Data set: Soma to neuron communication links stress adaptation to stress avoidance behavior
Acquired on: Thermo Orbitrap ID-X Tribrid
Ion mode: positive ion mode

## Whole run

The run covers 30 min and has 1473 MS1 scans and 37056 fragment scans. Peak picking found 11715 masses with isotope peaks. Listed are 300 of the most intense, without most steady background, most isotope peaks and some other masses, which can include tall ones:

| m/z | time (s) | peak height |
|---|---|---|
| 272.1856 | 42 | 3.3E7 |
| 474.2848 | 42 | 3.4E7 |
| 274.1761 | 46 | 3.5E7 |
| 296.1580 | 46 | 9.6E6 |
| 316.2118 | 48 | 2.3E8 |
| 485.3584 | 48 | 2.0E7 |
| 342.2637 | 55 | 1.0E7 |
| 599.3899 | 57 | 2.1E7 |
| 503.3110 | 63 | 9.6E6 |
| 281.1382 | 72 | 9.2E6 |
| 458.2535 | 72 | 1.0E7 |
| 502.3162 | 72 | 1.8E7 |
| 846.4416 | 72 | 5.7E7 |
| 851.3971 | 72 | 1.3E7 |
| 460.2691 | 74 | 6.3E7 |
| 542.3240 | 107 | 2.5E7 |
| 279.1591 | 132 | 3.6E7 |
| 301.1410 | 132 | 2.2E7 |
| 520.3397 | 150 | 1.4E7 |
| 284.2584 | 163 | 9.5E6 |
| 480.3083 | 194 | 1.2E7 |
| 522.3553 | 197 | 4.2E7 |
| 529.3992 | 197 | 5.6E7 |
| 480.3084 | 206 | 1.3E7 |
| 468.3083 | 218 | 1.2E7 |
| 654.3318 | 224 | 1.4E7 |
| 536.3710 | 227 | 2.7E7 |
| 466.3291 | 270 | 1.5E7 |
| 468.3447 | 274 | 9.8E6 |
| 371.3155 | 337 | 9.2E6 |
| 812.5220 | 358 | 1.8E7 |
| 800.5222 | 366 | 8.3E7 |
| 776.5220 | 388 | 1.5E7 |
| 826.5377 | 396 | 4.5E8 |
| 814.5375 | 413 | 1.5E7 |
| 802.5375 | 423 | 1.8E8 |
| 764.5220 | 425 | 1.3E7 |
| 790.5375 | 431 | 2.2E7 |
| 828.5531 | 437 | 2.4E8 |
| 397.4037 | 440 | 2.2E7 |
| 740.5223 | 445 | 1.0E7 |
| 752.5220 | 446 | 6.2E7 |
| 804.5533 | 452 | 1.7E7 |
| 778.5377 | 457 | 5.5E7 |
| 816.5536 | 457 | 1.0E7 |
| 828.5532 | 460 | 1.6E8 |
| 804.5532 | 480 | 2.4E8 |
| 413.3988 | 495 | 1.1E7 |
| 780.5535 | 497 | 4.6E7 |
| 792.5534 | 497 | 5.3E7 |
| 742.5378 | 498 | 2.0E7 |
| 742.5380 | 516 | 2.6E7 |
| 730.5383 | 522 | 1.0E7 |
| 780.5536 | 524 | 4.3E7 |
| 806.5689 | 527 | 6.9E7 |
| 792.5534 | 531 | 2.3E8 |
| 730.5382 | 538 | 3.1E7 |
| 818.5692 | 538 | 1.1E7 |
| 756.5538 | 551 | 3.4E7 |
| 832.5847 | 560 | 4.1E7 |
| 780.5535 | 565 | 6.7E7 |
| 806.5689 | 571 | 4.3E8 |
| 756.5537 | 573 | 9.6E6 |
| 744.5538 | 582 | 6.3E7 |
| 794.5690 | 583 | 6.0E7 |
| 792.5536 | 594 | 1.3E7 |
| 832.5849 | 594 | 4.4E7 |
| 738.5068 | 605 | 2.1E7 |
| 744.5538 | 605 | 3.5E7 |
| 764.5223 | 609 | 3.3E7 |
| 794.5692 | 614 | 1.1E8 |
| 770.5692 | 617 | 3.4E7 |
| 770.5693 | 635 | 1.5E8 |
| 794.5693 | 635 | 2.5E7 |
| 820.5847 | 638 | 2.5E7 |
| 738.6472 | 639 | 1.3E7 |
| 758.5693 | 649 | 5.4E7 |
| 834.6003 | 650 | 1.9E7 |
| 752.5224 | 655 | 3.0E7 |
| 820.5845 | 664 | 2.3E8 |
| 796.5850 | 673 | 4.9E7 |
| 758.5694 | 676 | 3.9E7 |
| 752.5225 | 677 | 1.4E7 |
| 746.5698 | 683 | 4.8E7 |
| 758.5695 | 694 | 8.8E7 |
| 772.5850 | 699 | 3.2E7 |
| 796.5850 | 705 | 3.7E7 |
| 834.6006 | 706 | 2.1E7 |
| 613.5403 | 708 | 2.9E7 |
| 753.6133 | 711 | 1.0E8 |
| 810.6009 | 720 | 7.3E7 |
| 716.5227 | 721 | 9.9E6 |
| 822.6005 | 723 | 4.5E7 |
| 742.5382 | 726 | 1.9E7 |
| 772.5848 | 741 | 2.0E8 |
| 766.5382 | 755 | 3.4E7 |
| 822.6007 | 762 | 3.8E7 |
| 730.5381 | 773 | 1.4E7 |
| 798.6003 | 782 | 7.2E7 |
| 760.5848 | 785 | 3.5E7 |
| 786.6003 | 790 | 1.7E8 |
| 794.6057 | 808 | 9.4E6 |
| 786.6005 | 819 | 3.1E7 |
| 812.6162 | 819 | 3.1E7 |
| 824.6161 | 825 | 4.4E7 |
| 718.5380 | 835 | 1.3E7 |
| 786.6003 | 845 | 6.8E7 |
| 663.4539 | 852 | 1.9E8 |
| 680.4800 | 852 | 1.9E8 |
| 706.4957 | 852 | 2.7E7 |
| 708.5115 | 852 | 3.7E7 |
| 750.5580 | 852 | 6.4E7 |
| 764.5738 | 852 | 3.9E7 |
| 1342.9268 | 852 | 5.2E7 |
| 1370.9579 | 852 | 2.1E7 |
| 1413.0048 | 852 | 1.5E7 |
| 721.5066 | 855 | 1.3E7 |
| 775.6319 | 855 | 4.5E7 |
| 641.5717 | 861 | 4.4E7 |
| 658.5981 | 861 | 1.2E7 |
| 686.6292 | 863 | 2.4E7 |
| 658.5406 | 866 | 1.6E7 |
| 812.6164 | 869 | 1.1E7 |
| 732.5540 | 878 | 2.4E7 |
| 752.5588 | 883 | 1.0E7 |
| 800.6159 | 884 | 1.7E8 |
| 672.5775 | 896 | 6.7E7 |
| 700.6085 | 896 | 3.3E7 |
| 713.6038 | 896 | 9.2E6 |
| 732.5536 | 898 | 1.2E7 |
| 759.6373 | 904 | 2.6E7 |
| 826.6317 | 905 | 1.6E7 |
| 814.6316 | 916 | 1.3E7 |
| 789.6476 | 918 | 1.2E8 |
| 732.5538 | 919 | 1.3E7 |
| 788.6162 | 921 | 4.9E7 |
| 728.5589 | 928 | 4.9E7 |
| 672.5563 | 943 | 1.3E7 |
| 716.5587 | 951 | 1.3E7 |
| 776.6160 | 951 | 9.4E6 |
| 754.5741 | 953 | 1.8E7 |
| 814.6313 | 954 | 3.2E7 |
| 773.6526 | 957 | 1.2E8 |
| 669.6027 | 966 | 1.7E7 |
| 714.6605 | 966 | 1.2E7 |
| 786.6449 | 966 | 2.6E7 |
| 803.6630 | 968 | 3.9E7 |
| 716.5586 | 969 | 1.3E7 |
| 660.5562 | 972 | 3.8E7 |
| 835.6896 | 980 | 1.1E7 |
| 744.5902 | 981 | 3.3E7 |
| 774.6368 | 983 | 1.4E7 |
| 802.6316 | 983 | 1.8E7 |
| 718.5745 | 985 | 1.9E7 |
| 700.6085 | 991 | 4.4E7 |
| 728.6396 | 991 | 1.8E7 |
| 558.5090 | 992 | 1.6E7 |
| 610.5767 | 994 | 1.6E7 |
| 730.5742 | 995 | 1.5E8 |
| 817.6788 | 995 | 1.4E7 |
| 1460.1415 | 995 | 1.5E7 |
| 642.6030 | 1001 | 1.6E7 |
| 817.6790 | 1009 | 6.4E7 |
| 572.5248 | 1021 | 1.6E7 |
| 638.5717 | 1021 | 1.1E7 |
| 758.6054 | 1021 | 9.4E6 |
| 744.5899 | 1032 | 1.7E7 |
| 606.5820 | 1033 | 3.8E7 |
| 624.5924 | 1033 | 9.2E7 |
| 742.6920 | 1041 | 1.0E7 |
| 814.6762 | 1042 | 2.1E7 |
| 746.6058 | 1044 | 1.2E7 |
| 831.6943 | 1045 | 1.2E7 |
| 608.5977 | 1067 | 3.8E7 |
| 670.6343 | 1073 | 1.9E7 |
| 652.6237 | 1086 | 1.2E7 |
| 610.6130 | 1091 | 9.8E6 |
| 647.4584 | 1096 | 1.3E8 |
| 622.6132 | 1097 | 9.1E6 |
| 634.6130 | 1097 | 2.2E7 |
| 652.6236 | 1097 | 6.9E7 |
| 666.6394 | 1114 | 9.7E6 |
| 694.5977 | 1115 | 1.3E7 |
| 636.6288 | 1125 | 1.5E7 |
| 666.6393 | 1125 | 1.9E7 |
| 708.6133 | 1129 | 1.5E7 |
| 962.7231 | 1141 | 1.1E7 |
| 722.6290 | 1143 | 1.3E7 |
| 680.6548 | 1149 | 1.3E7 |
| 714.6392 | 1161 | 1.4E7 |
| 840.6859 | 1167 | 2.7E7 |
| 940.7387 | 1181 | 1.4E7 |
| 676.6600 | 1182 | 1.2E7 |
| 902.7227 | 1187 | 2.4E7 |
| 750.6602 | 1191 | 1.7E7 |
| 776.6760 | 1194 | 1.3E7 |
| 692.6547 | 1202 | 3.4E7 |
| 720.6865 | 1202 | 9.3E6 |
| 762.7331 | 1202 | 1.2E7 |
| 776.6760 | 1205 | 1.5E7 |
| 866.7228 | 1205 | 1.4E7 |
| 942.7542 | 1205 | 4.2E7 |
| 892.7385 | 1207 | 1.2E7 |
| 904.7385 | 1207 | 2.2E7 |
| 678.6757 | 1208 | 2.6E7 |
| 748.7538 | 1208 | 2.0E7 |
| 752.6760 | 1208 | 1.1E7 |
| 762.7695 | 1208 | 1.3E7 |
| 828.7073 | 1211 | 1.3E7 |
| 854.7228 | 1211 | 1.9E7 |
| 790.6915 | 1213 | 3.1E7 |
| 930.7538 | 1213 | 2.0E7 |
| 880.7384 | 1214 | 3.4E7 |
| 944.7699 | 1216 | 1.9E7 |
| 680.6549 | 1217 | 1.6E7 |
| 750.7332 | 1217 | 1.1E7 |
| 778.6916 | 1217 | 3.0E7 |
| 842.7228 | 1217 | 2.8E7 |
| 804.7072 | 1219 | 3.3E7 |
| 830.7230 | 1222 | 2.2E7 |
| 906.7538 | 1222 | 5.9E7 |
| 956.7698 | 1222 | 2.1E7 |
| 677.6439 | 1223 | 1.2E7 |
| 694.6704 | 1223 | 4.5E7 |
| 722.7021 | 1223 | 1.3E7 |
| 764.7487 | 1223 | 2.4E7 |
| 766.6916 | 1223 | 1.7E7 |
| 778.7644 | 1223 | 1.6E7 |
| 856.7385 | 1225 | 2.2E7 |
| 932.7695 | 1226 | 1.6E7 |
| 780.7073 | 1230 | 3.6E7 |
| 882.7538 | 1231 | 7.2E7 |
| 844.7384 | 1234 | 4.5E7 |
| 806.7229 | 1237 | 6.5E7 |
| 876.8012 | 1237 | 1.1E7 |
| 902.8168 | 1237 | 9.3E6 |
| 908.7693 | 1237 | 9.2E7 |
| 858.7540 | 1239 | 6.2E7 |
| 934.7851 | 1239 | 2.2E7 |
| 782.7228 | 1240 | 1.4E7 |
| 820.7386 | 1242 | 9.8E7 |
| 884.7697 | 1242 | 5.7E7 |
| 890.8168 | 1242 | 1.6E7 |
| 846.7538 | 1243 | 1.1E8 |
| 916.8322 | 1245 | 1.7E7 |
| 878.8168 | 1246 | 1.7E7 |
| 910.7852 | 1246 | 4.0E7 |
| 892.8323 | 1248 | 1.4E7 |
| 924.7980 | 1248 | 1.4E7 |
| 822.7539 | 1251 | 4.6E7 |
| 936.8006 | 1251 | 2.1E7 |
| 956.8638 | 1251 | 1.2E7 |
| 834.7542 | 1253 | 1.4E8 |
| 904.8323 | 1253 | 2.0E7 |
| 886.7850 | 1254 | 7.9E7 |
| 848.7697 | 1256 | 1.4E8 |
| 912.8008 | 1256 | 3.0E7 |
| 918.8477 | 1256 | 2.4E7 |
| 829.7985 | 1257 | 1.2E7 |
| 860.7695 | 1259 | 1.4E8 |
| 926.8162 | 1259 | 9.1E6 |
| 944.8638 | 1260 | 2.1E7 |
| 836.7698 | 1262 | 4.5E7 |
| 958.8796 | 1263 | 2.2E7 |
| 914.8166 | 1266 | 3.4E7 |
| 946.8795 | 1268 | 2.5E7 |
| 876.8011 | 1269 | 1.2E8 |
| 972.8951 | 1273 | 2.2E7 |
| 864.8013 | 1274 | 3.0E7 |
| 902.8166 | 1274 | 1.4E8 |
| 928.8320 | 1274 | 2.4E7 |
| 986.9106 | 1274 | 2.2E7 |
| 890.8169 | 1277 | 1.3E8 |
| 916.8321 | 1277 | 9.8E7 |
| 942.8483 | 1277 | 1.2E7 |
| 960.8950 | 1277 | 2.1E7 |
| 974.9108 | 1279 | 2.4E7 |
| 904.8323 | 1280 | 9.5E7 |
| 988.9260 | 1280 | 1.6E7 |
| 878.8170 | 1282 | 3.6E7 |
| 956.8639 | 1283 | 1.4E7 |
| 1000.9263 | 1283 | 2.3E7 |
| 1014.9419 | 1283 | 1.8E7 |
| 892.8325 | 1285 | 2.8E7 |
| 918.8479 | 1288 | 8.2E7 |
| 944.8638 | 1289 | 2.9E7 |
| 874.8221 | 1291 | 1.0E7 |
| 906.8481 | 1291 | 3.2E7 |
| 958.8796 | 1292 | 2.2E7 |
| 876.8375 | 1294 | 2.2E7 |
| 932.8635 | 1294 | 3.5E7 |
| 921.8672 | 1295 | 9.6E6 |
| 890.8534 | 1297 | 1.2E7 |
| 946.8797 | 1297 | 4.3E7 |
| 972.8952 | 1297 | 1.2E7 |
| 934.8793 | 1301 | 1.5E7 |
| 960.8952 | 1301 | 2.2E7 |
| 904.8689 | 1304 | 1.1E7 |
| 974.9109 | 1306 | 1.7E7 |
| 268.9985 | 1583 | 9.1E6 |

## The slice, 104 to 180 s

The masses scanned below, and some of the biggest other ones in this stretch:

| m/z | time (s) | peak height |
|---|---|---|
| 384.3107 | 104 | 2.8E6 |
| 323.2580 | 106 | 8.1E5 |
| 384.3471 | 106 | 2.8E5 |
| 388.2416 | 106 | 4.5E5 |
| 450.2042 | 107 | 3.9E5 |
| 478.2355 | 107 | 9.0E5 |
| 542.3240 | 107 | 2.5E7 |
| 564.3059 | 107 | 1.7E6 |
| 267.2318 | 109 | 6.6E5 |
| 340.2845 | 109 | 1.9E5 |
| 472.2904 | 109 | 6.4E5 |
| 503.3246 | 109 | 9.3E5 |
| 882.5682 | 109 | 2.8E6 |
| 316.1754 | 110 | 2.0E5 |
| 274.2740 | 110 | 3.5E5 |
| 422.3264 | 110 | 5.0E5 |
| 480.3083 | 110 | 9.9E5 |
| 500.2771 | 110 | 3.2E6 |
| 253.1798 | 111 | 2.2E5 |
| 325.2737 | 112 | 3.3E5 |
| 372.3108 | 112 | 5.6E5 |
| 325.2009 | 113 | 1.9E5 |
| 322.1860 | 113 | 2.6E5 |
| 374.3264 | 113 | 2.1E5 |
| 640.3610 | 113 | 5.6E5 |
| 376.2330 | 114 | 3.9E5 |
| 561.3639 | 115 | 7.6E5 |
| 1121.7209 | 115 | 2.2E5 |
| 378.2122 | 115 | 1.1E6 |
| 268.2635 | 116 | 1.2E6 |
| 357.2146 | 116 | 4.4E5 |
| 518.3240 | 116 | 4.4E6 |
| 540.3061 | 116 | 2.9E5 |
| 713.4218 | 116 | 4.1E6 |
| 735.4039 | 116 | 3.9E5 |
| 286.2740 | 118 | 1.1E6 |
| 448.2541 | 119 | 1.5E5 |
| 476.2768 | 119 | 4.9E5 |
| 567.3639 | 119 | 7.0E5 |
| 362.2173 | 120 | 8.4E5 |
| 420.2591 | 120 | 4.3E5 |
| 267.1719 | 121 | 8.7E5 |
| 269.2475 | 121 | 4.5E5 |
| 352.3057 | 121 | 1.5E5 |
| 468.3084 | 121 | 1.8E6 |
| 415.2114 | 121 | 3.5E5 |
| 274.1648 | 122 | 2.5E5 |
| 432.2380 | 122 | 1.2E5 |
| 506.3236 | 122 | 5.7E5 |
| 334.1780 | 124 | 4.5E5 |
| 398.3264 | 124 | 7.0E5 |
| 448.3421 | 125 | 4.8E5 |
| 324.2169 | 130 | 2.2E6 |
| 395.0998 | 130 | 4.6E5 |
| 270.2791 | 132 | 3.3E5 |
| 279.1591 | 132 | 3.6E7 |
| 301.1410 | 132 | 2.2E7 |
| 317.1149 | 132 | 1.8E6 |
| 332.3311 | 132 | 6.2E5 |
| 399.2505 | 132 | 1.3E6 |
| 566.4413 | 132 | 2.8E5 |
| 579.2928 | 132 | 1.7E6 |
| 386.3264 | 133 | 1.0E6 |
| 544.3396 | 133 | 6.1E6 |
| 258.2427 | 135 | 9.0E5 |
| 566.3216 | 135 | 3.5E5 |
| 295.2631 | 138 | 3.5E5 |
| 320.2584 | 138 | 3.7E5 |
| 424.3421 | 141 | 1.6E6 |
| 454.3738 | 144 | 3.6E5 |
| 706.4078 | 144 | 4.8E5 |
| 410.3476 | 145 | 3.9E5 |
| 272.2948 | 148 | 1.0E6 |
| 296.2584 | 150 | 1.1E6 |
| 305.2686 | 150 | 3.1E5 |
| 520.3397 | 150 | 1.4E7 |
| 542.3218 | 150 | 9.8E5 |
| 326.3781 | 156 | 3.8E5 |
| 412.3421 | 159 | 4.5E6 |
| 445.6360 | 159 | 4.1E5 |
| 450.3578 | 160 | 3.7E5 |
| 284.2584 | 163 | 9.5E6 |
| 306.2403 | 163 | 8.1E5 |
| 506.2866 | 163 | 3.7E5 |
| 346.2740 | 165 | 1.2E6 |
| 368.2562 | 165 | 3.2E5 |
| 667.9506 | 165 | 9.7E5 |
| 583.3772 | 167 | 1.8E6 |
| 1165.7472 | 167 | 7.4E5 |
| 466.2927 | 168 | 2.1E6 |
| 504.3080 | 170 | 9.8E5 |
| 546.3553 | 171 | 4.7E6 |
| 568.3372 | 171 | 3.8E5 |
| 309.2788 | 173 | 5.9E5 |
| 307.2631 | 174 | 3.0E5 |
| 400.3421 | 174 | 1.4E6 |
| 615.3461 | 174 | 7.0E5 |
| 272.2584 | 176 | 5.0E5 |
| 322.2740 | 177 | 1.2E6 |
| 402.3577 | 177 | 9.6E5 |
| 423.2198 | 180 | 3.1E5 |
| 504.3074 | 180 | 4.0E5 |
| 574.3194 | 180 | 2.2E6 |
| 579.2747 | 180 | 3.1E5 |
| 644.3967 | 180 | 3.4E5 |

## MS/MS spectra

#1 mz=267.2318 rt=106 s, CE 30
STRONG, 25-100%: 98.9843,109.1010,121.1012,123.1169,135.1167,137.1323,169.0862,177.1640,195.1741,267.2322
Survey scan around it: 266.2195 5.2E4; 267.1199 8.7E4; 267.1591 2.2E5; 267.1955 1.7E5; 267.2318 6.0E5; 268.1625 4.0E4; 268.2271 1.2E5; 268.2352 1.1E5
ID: Ion formula C17H31O2+; adduct and structure open.
Assigned peaks: 109.1010 C8H13+; 121.1012 C9H13+; 123.1169 C9H15+; 135.1167 C10H15+; 137.1323 C10H17+; 177.1640 C13H21+; 195.1741 C13H23O+; 267.2322 C17H31O2+ (precursor)

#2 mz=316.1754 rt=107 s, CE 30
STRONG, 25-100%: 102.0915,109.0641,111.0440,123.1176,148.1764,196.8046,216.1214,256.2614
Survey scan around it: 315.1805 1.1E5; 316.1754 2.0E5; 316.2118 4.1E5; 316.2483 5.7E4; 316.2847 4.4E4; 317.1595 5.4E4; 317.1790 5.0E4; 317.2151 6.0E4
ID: Ion formula C15H26NO6+; adduct and structure open. This scan alone may not settle the call. The spectrum may be mixed.
Assigned peaks: 102.0915 C5H12NO+; 109.0641 C7H9O+; 111.0440 C6H7O2+; 123.1176 C9H15+

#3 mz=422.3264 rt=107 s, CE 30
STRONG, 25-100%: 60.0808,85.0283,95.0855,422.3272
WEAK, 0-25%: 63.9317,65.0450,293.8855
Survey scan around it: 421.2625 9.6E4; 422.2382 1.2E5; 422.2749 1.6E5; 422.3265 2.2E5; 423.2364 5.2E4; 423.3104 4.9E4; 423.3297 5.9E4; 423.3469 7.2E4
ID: Best ion formula, uncertain: C25H44NO4+. The spectrum may be mixed.
Assigned peaks: 60.0808 C3H10N+; 85.0283 C4H5O2+; 95.0855 C7H11+; 422.3272 C25H44NO4+ (precursor)

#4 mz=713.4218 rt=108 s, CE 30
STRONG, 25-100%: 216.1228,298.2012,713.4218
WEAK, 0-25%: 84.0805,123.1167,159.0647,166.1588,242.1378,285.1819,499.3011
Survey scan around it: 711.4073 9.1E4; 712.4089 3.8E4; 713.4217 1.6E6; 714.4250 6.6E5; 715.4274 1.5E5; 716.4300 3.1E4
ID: Best ion formula, uncertain: C36H61N2O12+.
Assigned peaks: 84.0805 C5H10N+; 123.1167 C9H15+; 159.0647 C7H11O4+; 166.1588 C11H20N+; 216.1228 C10H18NO4+; 242.1378 C12H20NO4+; 298.2012 C16H28NO4+; 499.3011 C25H43N2O8+; 713.4218 C36H61N2O12+ (precursor)

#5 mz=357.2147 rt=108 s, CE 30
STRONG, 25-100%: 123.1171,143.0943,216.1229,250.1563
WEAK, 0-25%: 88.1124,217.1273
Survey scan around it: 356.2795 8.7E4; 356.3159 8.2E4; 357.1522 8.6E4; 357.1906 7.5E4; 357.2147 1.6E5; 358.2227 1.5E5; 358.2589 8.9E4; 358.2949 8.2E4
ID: Small ions: 123.1171 C9H15+, 88.1124 C5H14N+. The spectrum may be mixed.

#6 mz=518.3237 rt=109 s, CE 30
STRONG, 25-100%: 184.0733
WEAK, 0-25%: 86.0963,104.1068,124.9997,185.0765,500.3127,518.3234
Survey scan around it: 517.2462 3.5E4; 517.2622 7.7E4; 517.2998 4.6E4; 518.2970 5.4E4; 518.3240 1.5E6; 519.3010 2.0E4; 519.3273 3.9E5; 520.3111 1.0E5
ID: lysophosphatidylcholine; LPC 18:3; C26H48NO7P; [M+H]+.
Assigned peaks: 104.1068 C5H14NO+; 184.0733 C5H15NO4P+; 518.3234 C26H49NO7P+ (precursor)

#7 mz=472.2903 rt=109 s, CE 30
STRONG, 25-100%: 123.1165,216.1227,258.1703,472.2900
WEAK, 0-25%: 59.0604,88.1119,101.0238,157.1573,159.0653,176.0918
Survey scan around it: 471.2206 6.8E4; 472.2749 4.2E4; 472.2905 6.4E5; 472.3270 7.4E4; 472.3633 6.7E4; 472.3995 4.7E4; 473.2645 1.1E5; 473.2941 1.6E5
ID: Level 4: C24H42NO8+.
Assigned peaks: 101.0238 C4H5O3+; 123.1165 C9H15+; 159.0653 C7H11O4+; 176.0918 C7H14NO4+; 216.1227 C10H18NO4+; 258.1703 C13H24NO4+; 472.2900 C24H42NO8+ (precursor)

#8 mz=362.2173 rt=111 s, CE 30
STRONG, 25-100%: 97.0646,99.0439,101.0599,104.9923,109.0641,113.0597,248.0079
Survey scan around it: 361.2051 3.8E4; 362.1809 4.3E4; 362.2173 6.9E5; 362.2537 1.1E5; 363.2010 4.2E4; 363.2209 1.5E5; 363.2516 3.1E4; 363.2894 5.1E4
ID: Ion formula C17H32NO7+; adduct and structure open.
Assigned peaks: 97.0646 C6H9O+; 99.0439 C5H7O2+; 101.0599 C5H9O2+; 109.0641 C7H9O+; 113.0597 C6H9O2+
Chance of each structure for C17H28O7 [M+NH4]+: [6-oxo-6-(2-prop-2-enoyloxyethoxy)hexyl] 6-hydroxyhexanoate, C=CC(=O)OCCOC(=O)CCCCCOC(=O)CCCCCO: 11%; C=CC(=O)OCCCOC(C1COC(C)(C)O1)C1COC(C)(C)O1: 4%; other: 85%

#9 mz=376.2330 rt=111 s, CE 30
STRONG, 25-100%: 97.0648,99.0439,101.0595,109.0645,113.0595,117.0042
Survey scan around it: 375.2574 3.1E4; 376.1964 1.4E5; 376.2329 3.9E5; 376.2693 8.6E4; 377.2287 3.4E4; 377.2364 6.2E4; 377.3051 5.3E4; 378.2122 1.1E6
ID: Best ion formula, uncertain: C18H34NO7+.
Assigned peaks: 97.0648 C6H9O+; 99.0439 C5H7O2+; 101.0595 C5H9O2+; 109.0645 C7H9O+; 113.0595 C6H9O2+

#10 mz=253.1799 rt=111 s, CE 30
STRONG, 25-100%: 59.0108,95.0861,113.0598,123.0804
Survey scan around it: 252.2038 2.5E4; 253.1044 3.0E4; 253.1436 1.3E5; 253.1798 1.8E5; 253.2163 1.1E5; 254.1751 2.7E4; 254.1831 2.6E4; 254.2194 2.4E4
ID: Ion formula C15H25O3+; adduct and structure open.
Assigned peaks: 95.0861 C7H11+; 113.0598 C6H9O2+; 123.0804 C8H11O+
Chance of each structure for C15H24O3 [M+H]+: Illudosin, CC(C=O)=C1C(O)CC1(C)C1CC(C)(C)CC1O: 5%; cyclohexyloxymethyl bicyclo[2.2.1]heptane-2-carboxylate, O=C(OCOC1CCCCC1)C1CC2CCC1C2: 5%; other: 90%

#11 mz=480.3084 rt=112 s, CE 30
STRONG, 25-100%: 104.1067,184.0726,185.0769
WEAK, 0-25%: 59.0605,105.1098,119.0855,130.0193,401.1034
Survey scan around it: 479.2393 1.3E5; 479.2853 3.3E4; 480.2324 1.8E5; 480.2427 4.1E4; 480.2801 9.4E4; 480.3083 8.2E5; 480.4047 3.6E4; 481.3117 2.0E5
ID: Lipid: LPC 15:1 (C23H46NO7P, [M+H]+).
Assigned peaks: 104.1067 C5H14NO+; 119.0855 C9H11+; 184.0726 C5H15NO4P+

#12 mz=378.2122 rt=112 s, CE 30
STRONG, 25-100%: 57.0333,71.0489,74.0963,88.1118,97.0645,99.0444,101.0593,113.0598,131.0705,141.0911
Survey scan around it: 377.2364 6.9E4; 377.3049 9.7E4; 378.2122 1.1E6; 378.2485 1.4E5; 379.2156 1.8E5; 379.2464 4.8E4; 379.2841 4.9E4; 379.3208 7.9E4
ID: Best ion formula, uncertain: C17H32NO8+.
Assigned peaks: 57.0333 C3H5O+; 71.0489 C4H7O+; 74.0963 C4H12N+; 88.1118 C5H14N+; 97.0645 C6H9O+; 99.0444 C5H7O2+; 101.0593 C5H9O2+; 113.0598 C6H9O2+; 131.0705 C6H11O3+; 141.0911 C8H13O2+

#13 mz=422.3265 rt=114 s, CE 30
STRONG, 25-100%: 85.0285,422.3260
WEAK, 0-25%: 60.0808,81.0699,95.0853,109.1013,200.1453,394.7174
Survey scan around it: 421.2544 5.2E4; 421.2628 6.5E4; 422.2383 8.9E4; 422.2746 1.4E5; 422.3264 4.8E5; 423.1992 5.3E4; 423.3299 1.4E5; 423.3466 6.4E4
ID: Ion formula C25H44NO4+; adduct and structure open. Class: Fatty Acyls.
Assigned peaks: 60.0808 C3H10N+; 81.0699 C6H9+; 85.0285 C4H5O2+; 95.0853 C7H11+; 109.1013 C8H13+; 422.3260 C25H44NO4+ (precursor)

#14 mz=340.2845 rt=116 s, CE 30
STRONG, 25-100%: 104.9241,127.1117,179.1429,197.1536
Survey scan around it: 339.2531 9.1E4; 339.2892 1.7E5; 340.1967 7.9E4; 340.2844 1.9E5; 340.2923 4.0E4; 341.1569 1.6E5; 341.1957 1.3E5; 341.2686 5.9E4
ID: Ion formula C20H38NO3+; adduct and structure open.
Assigned peaks: 127.1117 C8H15O+; 179.1429 C12H19O+; 197.1536 C12H21O2+

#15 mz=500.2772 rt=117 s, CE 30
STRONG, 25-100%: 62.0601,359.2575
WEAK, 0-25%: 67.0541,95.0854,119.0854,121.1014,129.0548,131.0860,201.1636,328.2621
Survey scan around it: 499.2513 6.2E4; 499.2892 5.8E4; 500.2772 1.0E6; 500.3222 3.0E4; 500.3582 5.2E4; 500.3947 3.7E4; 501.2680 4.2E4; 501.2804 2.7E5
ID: Lipid: LPE 20:5 (C25H42NO7P, [M+H]+). Double-bond position and branching are not determined.
Assigned peaks: 62.0601 C2H8NO+; 67.0541 C5H7+; 95.0854 C7H11+; 119.0854 C9H11+; 121.1014 C9H13+; 129.0548 C6H9O3+; 131.0860 C10H11+; 201.1636 C15H21+; 328.2621 C22H34NO+; 359.2575 C23H35O3+

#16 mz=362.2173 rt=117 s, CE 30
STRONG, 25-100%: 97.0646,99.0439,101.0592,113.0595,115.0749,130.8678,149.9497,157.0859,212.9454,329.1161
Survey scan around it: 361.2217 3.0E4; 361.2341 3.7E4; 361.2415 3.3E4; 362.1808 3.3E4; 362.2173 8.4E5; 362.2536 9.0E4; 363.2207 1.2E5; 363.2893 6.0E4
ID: Ion formula C17H32NO7+; adduct and structure open.
Assigned peaks: 97.0646 C6H9O+; 99.0439 C5H7O2+; 101.0592 C5H9O2+; 113.0595 C6H9O2+; 115.0749 C6H11O2+; 157.0859 C8H13O3+
Chance of each structure for C17H28O7 [M+NH4]+: [6-oxo-6-(2-prop-2-enoyloxyethoxy)hexyl] 6-hydroxyhexanoate, C=CC(=O)OCCOC(=O)CCCCCOC(=O)CCCCCO: 11%; C=CC(=O)OCCCOC(C1COC(C)(C)O1)C1COC(C)(C)O1: 4%; other: 85%

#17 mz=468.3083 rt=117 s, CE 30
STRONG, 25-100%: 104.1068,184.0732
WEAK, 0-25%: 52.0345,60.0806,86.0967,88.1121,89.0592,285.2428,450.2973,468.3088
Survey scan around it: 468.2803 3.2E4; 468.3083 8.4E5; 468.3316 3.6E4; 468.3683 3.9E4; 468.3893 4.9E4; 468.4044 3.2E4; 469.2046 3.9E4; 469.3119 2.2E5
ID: Lipid: LPC 14:0 (C22H46NO7P, [M+H]+).
Assigned peaks: 86.0967 C5H12N+; 104.1068 C5H14NO+; 184.0732 C5H15NO4P+; 450.2973 C22H45NO6P+; 468.3088 C22H47NO7P+ (precursor)

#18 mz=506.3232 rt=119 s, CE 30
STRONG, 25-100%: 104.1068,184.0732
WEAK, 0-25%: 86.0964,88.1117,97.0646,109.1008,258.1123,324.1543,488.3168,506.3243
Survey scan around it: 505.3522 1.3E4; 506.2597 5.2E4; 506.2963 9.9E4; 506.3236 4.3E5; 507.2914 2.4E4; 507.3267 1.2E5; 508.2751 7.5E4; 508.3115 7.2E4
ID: LPC 17:2, C25H48NO7P, [M+H]+; lysophosphatidylcholine by its class-specific fragments.
Assigned peaks: 86.0964 C5H12N+; 88.1117 C5H14N+; 97.0646 C6H9O+; 104.1068 C5H14NO+; 184.0732 C5H15NO4P+; 258.1123 C15H16NO3+; 506.3243 C25H49NO7P+ (precursor)

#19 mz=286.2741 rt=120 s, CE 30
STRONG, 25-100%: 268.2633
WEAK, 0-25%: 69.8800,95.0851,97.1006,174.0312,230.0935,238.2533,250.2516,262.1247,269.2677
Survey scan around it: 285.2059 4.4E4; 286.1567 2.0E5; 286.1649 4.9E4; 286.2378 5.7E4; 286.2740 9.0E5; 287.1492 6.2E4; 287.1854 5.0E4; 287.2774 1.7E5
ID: C17H36NO2+; most likely C17H35NO2 as [M+H]+. No structure assigned. Class: Organooxygen compounds.
Assigned peaks: 95.0851 C7H11+; 238.2533 C16H32N+; 250.2516 C17H32N+; 268.2633 C17H34NO+

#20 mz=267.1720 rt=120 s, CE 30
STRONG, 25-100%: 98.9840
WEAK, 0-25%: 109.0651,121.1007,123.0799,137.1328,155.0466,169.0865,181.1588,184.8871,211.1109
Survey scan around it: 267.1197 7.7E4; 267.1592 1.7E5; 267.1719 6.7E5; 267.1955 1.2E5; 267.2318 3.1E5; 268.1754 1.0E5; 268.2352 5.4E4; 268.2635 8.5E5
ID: Best structure, with high confidence: Tributyl phosphate, CCCCOP(=O)(OCCCC)OCCCC (C12H27O4P, [M+H]+). Class: Organic phosphoric acids and derivatives.
Assigned peaks: 98.9840 H4O4P+; 155.0466 C4H12O4P+
Chance of each structure for C12H27O4P [M+H]+: Tributyl phosphate, CCCCOP(=O)(OCCCC)OCCCC: 90%; other: 10%

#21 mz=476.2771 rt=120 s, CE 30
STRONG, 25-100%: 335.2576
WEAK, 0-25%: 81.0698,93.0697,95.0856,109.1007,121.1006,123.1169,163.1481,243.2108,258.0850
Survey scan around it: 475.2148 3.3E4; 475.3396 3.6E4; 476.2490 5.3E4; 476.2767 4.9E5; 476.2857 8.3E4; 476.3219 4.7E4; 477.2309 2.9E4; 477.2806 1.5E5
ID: [M+H]+ of LPE 18:3, C23H42NO7P (rule-based lipid annotation). Double-bond position and branching are not determined.
Assigned peaks: 81.0698 C6H9+; 93.0697 C7H9+; 95.0856 C7H11+; 109.1007 C8H13+; 121.1006 C9H13+; 123.1169 C9H15+; 163.1481 C12H19+; 243.2108 C18H27+; 335.2576 C21H35O3+

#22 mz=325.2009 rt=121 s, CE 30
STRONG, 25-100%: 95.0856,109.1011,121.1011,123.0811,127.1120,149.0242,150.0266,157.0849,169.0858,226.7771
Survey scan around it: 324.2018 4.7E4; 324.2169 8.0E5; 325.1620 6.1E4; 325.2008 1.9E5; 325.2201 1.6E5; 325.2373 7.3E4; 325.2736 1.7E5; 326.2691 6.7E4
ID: Best ion formula, uncertain: C18H29O5+. This scan alone may not settle the call. The spectrum may be mixed.
Assigned peaks: 95.0856 C7H11+; 109.1011 C8H13+; 121.1011 C9H13+; 123.0811 C8H11O+; 127.1120 C8H15O+; 157.0849 C8H13O3+; 169.0858 C9H13O3+
Chance of each structure for C18H28O5 [M+H]+: Hymeglusin, CC(=CC(=O)O)C=C(C)CC(C)CCCCC1OC(=O)C1CO: 13%; other: 87%

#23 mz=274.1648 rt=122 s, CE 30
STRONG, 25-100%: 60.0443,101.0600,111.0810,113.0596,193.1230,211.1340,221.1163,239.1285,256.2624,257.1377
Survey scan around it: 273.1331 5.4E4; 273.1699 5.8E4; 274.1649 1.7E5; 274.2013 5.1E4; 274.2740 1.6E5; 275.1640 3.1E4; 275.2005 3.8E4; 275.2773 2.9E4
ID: Ion formula C13H24NO5+; adduct and structure open. The spectrum may be mixed.

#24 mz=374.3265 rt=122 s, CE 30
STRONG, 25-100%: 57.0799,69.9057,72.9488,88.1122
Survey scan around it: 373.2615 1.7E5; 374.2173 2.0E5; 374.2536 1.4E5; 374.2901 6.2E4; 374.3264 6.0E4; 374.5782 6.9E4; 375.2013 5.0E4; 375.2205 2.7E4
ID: Best ion formula, uncertain: C21H44NO4+. Much of the strong signal is not assigned to this ion. The spectrum may be mixed.

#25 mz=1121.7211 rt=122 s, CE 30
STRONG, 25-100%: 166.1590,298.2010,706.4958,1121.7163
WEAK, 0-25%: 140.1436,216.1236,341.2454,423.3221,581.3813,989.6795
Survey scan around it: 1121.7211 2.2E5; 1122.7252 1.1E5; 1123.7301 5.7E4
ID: Mass differences fit C5H8O4 to 989.6795. Small ions: 166.1590 C11H20N+, 140.1436 C9H18N+.

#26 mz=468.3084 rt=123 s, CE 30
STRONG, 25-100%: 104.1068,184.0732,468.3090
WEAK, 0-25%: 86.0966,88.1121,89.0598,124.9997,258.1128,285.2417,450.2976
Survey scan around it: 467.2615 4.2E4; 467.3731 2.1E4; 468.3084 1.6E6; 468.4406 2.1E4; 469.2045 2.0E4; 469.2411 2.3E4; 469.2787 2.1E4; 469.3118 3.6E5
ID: LPC 14:0, C22H46NO7P, [M+H]+; lysophosphatidylcholine by its class-specific fragments. The spectrum gives chain length, not branching or attachment site.
Assigned peaks: 104.1068 C5H14NO+; 184.0732 C5H15NO4P+; 450.2976 C22H45NO6P+; 468.3090 C22H47NO7P+ (precursor)

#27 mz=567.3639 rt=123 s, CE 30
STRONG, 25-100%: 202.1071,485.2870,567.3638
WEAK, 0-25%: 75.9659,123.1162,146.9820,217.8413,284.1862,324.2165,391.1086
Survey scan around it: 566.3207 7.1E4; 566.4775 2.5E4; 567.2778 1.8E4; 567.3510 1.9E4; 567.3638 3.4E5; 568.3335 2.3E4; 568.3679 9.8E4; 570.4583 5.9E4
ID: C30H51N2O8+; most likely C30H50N2O8 as [M+H]+. No structure assigned.
Assigned peaks: 123.1162 C9H15+; 202.1071 C9H16NO4+; 284.1862 C15H26NO4+; 324.2165 C18H30NO4+; 567.3638 C30H51N2O8+ (precursor)

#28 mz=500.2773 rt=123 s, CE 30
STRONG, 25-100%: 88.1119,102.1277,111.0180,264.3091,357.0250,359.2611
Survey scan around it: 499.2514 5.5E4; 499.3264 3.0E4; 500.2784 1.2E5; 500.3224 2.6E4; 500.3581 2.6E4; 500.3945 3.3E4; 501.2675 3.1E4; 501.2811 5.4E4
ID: Ion formula C25H43NO7P+; adduct and structure open. This scan alone may not settle the call.

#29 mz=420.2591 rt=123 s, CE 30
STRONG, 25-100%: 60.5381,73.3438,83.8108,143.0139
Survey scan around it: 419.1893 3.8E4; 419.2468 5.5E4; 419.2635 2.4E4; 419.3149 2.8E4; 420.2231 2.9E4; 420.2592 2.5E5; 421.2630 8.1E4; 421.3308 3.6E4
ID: Best ion formula, uncertain: C20H38NO8+. This scan alone may not settle the call. Much of the strong signal is not assigned to this ion.

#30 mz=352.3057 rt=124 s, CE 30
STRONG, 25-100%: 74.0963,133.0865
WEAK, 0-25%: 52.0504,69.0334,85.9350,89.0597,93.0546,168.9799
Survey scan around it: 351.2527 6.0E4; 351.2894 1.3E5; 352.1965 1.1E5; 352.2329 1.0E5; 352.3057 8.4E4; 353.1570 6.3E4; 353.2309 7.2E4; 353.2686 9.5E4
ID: Ion formula C18H42NO5+; adduct and structure open. Class: Organooxygen compounds. This scan alone may not settle the call. The spectrum may be mixed.
Assigned peaks: 69.0334 C4H5O+; 93.0546 C3H9O3+

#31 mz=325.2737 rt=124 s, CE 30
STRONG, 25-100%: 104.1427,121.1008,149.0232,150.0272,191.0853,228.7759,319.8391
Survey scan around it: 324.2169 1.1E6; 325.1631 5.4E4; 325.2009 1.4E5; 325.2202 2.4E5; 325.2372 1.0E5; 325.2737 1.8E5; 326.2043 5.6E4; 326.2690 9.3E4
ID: Best ion formula, uncertain: C20H37O3+. This scan alone may not settle the call. Much of the strong signal is not assigned to this ion. The spectrum may be mixed.

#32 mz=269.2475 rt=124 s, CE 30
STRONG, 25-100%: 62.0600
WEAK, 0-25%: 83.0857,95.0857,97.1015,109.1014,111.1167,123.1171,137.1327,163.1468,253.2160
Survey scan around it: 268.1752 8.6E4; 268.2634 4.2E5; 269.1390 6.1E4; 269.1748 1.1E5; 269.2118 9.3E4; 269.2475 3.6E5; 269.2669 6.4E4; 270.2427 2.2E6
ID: C17H33O2+; most likely C17H32O2 as [M+H]+. No structure assigned. The spectrum may be mixed.
Assigned peaks: 83.0857 C6H11+; 95.0857 C7H11+; 97.1015 C7H13+; 109.1014 C8H13+; 111.1167 C8H15+; 123.1171 C9H15+; 137.1327 C10H17+; 253.2160 C16H29O2+

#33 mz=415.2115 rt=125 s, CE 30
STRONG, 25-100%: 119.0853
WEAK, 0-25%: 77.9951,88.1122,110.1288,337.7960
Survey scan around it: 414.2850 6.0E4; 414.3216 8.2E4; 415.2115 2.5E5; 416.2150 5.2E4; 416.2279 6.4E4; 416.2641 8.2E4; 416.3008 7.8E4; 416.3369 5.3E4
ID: Best ion formula, uncertain: C24H31O6+. This scan alone may not settle the call.
Assigned peaks: 119.0853 C9H11+
Chance of each structure: Schizandrin, COc1cc2c(c(OC)c1OC)-c1c(cc(OC)c(OC)c1OC)CC(C)(O)C(C)C2 as [M+H-H2O]+: 27%; Dimethyldibenzylidene sorbitol, Cc1ccc(C2OC3COC(c4ccc(C)c(C)c4)OC3C(C(O)CO)O2)cc1C as [M+H]+: 3%; other: 70%

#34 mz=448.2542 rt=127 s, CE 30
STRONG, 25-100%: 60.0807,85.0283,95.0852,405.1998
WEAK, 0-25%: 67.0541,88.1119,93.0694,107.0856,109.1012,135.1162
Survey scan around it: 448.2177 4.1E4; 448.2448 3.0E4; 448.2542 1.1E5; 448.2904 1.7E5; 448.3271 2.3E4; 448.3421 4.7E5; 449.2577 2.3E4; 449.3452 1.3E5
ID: Ion formula C21H38NO9+; adduct and structure open.
Assigned peaks: 60.0807 C3H10N+; 67.0541 C5H7+; 85.0283 C4H5O2+; 88.1119 C5H14N+; 93.0694 C7H9+; 95.0852 C7H11+; 107.0856 C8H11+; 109.1012 C8H13+; 135.1162 C10H15+; 405.1998 C18H31NO9+•

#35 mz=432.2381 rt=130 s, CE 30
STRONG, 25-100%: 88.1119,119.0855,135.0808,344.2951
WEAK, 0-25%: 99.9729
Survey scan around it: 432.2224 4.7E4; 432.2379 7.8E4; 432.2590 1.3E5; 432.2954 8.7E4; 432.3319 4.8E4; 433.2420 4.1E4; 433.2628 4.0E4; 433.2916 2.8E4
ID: Best ion formula, uncertain: C24H34NO6+. The spectrum may be mixed.
Assigned peaks: 88.1119 C5H14N+; 119.0855 C9H11+; 135.0808 C9H11O+

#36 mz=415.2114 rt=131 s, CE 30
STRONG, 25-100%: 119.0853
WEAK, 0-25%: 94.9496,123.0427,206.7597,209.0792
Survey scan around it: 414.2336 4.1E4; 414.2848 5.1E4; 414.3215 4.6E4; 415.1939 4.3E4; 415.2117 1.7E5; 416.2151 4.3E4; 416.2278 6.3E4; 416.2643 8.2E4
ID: Best ion formula, uncertain: C24H31O6+.
Assigned peaks: 119.0853 C9H11+
Chance of each structure: Schizandrin, COc1cc2c(c(OC)c1OC)-c1c(cc(OC)c(OC)c1OC)CC(C)(O)C(C)C2 as [M+H-H2O]+: 26%; Dimethyldibenzylidene sorbitol, Cc1ccc(C2OC3COC(c4ccc(C)c(C)c4)OC3C(C(O)CO)O2)cc1C as [M+H]+: 4%; other: 70%

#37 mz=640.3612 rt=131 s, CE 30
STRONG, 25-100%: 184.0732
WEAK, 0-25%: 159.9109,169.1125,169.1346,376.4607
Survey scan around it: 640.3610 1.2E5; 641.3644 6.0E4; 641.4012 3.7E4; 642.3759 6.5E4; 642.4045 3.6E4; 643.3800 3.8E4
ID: Ranked ion formulas (unconfirmed): C33H55NO9P+, score 0.27.

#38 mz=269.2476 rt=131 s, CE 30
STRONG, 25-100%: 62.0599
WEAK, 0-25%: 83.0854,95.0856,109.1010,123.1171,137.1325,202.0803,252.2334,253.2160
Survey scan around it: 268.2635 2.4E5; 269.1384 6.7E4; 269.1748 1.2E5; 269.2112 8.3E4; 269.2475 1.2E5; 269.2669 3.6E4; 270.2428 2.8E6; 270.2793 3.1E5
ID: Best ion formula, uncertain: C17H33O2+. This scan alone may not settle the call. Much of the strong signal is not assigned to this ion. The spectrum may be mixed.

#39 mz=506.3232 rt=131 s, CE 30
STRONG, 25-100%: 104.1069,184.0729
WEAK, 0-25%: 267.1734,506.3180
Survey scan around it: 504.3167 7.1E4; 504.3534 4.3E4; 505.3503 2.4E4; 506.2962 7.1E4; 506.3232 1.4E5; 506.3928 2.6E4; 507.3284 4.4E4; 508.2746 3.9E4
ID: C25H49NO7P+; most likely C25H48NO7P as [M+H]+. No structure assigned. Class: Glycerophospholipids. This scan alone may not settle the call.
Assigned peaks: 104.1069 C5H14NO+; 184.0729 C5H15NO4P+; 267.1734 C19H23O+; 506.3180 C25H49NO7P+ (precursor)

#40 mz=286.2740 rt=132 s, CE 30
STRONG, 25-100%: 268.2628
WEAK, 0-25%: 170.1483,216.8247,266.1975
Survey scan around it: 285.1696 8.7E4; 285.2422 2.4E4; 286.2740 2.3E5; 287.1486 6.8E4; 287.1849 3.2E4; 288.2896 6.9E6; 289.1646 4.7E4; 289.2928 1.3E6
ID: C17H36NO2+; most likely C17H35NO2 as [M+H]+. No structure assigned.
Assigned peaks: 268.2628 C17H34NO+
Chance of each structure for C17H35NO2 [M+H]+: 3-hydroxy-N-methylhexadecanamide, CCCCCCCCCCCCCC(O)CC(=O)NC: 9%; other: 91%

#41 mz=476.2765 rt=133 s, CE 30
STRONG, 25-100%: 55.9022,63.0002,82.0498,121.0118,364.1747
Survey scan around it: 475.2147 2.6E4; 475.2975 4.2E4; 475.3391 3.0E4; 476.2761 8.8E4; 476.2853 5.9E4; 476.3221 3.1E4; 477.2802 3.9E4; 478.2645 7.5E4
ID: Best ion formula, uncertain: C23H43NO7P+. This scan alone may not settle the call. The spectrum may be mixed.

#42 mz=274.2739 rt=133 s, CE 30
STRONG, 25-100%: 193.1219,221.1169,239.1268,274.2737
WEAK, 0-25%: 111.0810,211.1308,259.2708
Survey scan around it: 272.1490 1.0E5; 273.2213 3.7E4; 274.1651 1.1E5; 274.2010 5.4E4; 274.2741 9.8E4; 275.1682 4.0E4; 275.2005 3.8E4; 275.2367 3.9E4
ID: Best ion formula, uncertain: C16H36NO2+. Much of the strong signal is not assigned to this ion. The spectrum may be mixed.

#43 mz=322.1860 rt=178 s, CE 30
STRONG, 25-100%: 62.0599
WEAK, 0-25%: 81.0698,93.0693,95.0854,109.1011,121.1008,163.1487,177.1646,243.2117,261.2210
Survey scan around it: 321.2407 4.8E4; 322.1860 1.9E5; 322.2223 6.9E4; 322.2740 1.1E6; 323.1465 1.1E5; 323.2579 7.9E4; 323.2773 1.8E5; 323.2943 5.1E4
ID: Best ion formula, uncertain: C14H28NO7+. The spectrum may be mixed.
Assigned peaks: 62.0599 C2H8NO+; 81.0698 C6H9+; 93.0693 C7H9+; 95.0854 C7H11+; 109.1011 C8H13+; 121.1008 C9H13+; 163.1487 C12H19+

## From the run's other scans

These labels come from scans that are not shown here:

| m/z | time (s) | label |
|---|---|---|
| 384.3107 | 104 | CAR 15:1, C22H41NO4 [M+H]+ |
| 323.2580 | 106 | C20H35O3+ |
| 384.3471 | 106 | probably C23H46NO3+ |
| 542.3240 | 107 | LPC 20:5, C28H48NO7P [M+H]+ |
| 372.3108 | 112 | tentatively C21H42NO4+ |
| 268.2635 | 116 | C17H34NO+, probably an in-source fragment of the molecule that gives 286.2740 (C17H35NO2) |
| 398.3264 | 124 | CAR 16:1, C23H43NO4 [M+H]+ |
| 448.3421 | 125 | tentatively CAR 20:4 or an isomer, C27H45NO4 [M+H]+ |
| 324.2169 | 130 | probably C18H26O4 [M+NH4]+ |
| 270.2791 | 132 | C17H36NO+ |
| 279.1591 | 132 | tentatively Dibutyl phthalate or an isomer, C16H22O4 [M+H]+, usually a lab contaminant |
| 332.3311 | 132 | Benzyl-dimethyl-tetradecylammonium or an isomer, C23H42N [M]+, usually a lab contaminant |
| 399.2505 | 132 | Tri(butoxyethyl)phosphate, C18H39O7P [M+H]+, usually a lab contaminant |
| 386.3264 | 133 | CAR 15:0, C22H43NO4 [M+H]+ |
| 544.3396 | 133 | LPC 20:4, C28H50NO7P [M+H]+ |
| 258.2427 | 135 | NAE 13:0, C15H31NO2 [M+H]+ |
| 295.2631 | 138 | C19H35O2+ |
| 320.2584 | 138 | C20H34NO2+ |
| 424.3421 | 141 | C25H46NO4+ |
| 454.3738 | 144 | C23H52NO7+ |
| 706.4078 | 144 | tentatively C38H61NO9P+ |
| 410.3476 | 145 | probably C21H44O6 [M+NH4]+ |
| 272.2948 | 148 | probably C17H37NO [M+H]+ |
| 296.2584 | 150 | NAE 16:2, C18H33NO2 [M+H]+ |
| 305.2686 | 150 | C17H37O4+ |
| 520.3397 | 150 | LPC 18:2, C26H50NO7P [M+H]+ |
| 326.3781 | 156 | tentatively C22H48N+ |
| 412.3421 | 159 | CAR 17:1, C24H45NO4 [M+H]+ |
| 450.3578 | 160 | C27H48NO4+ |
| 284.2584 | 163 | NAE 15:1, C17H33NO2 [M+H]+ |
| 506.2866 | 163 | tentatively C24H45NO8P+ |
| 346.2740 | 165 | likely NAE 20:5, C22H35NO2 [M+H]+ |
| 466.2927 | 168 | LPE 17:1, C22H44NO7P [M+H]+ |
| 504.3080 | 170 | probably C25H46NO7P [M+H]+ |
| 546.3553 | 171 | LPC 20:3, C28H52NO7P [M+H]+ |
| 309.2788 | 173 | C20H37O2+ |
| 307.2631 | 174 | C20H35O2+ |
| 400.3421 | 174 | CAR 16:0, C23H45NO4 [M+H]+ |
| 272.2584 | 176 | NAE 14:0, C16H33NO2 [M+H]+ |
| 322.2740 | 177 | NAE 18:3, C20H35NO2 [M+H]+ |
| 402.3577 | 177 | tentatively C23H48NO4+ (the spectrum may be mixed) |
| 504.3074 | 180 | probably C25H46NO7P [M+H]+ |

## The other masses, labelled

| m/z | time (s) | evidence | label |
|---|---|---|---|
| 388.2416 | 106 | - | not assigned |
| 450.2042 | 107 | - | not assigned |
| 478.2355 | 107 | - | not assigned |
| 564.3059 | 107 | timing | probably [M+Na]+ of the molecule that gives 542.3240 (LPC 20:5) |
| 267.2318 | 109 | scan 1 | C17H31O2+ |
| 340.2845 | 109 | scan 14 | C20H38NO3+ |
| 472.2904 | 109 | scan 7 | C24H42NO8+ |
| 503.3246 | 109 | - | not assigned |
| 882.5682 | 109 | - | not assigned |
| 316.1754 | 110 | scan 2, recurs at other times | probably C15H26NO6+ (the spectrum may be mixed) (perhaps background, or a peak's tail) |
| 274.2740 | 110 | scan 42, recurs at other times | tentatively C16H36NO2+ (the spectrum may be mixed) (perhaps background, or a peak's tail) |
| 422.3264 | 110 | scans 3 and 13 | tentatively C25H44NO4+ (the spectrum may be mixed) |
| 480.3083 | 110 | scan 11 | LPC 15:1, C23H46NO7P [M+H]+ |
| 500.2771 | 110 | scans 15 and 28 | LPE 20:5, C25H42NO7P [M+H]+ |
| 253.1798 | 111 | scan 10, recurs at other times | C15H25O3+ (perhaps background, or a peak's tail) |
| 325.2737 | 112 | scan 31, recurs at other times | tentatively C20H37O3+ (the spectrum may be mixed) (perhaps background, or a peak's tail) |
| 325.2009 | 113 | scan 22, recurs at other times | tentatively C18H29O5+ (the spectrum may be mixed) (perhaps background, or a peak's tail) |
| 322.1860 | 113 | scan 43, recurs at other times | tentatively C14H28NO7+ (the spectrum may be mixed) (perhaps background, or a peak's tail) |
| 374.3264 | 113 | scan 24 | tentatively C21H44NO4+ (the spectrum may be mixed) |
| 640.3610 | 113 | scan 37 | not assigned |
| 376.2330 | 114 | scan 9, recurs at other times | tentatively C18H34NO7+ (perhaps background, or a peak's tail) |
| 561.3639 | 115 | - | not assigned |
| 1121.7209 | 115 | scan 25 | not assigned |
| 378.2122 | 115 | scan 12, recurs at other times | tentatively C17H32NO8+ (perhaps background, or a peak's tail) |
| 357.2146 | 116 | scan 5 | not assigned |
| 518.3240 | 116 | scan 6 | LPC 18:3, C26H48NO7P [M+H]+ |
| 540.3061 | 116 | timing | probably [M+Na]+ of the molecule that gives 518.3240 (LPC 18:3) |
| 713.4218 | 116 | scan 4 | tentatively C36H61N2O12+ |
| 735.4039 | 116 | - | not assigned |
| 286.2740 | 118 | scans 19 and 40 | probably C17H35NO2 [M+H]+ |
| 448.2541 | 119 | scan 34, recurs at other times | C21H38NO9+ (perhaps background, or a peak's tail) |
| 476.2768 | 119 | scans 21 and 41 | LPE 18:3, C23H42NO7P [M+H]+ |
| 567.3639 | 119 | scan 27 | probably C30H50N2O8 [M+H]+ |
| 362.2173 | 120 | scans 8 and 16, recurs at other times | C17H32NO7+ (perhaps background, or a peak's tail) |
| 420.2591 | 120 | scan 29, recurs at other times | tentatively C20H38NO8+ (the spectrum may be mixed) (perhaps background, or a peak's tail) |
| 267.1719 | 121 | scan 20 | Tributyl phosphate, C12H27O4P [M+H]+, usually a lab contaminant |
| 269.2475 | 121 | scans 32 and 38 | probably C17H32O2 [M+H]+ (the spectrum may be mixed) |
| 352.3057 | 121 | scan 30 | probably C18H42NO5+ (the spectrum may be mixed) |
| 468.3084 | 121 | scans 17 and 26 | LPC 14:0, C22H46NO7P [M+H]+ |
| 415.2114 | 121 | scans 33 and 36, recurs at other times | tentatively C24H31O6+ (perhaps background, or a peak's tail) |
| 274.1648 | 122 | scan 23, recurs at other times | probably C13H24NO5+ (the spectrum may be mixed) (perhaps background, or a peak's tail) |
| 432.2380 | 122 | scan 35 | tentatively C24H34NO6+ (the spectrum may be mixed) |
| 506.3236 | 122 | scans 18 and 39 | LPC 17:2, C25H48NO7P [M+H]+ |
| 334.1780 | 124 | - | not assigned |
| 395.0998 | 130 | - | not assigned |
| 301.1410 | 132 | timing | probably [M+Na]+ of the molecule that gives 279.1591 (tentatively Dibutyl phthalate or an isomer), usually a lab contaminant |
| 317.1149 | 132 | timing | probably [M+K]+ of the molecule that gives 279.1591 (tentatively Dibutyl phthalate or an isomer), usually a lab contaminant |
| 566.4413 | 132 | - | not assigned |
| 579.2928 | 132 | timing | probably [2M+Na]+ of the molecule that gives 279.1591 (tentatively Dibutyl phthalate or an isomer), usually a lab contaminant |
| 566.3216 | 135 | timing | probably [M+Na]+ of the molecule that gives 544.3396 (LPC 20:4) |
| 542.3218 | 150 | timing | probably [M+Na]+ of the molecule that gives 520.3397 (LPC 18:2) |
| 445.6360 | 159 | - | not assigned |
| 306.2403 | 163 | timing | probably [M+Na]+ of the molecule that gives 284.2584 (NAE 15:1) |
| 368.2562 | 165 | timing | probably [M+Na]+ of the molecule that gives 346.2740 (likely NAE 20:5) |
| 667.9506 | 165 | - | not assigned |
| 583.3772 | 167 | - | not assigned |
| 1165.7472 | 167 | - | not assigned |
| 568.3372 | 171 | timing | probably [M+Na]+ of the molecule that gives 546.3553 (LPC 20:3) |
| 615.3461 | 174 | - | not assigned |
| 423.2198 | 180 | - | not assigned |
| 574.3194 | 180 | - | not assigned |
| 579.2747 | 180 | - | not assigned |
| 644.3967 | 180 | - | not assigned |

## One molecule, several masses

- At 107 s, 2 masses probably come from one molecule, LPC 20:5 (C28H48NO7P): 542.3240 [M+H]+ and 564.3059 [M+Na]+.
- At 116 s, 2 masses probably come from one molecule, LPC 18:3 (C26H48NO7P): 518.3240 [M+H]+ and 540.3061 [M+Na]+.
- At 118 s, 2 masses probably come from one molecule, C17H35NO2: 286.2740 [M+H]+ and 268.2635 fragment.
- At 132 s, 4 masses probably come from one molecule, tentatively Dibutyl phthalate or an isomer (C16H22O4), usually a lab contaminant: 279.1591 [M+H]+, 301.1410 [M+Na]+, 317.1149 [M+K]+ and 579.2928 [2M+Na]+.
- At 133 s, 2 masses probably come from one molecule, LPC 20:4 (C28H50NO7P): 544.3396 [M+H]+ and 566.3216 [M+Na]+.
- At 150 s, 2 masses probably come from one molecule, LPC 18:2 (C26H50NO7P): 520.3397 [M+H]+ and 542.3218 [M+Na]+.
- At 163 s, 2 masses probably come from one molecule, NAE 15:1 (C17H33NO2): 284.2584 [M+H]+ and 306.2403 [M+Na]+.
- At 165 s, 2 masses probably come from one molecule, likely NAE 20:5 (C22H35NO2): 346.2740 [M+H]+ and 368.2562 [M+Na]+.
- At 171 s, 2 masses probably come from one molecule, LPC 20:3 (C28H52NO7P): 546.3553 [M+H]+ and 568.3372 [M+Na]+.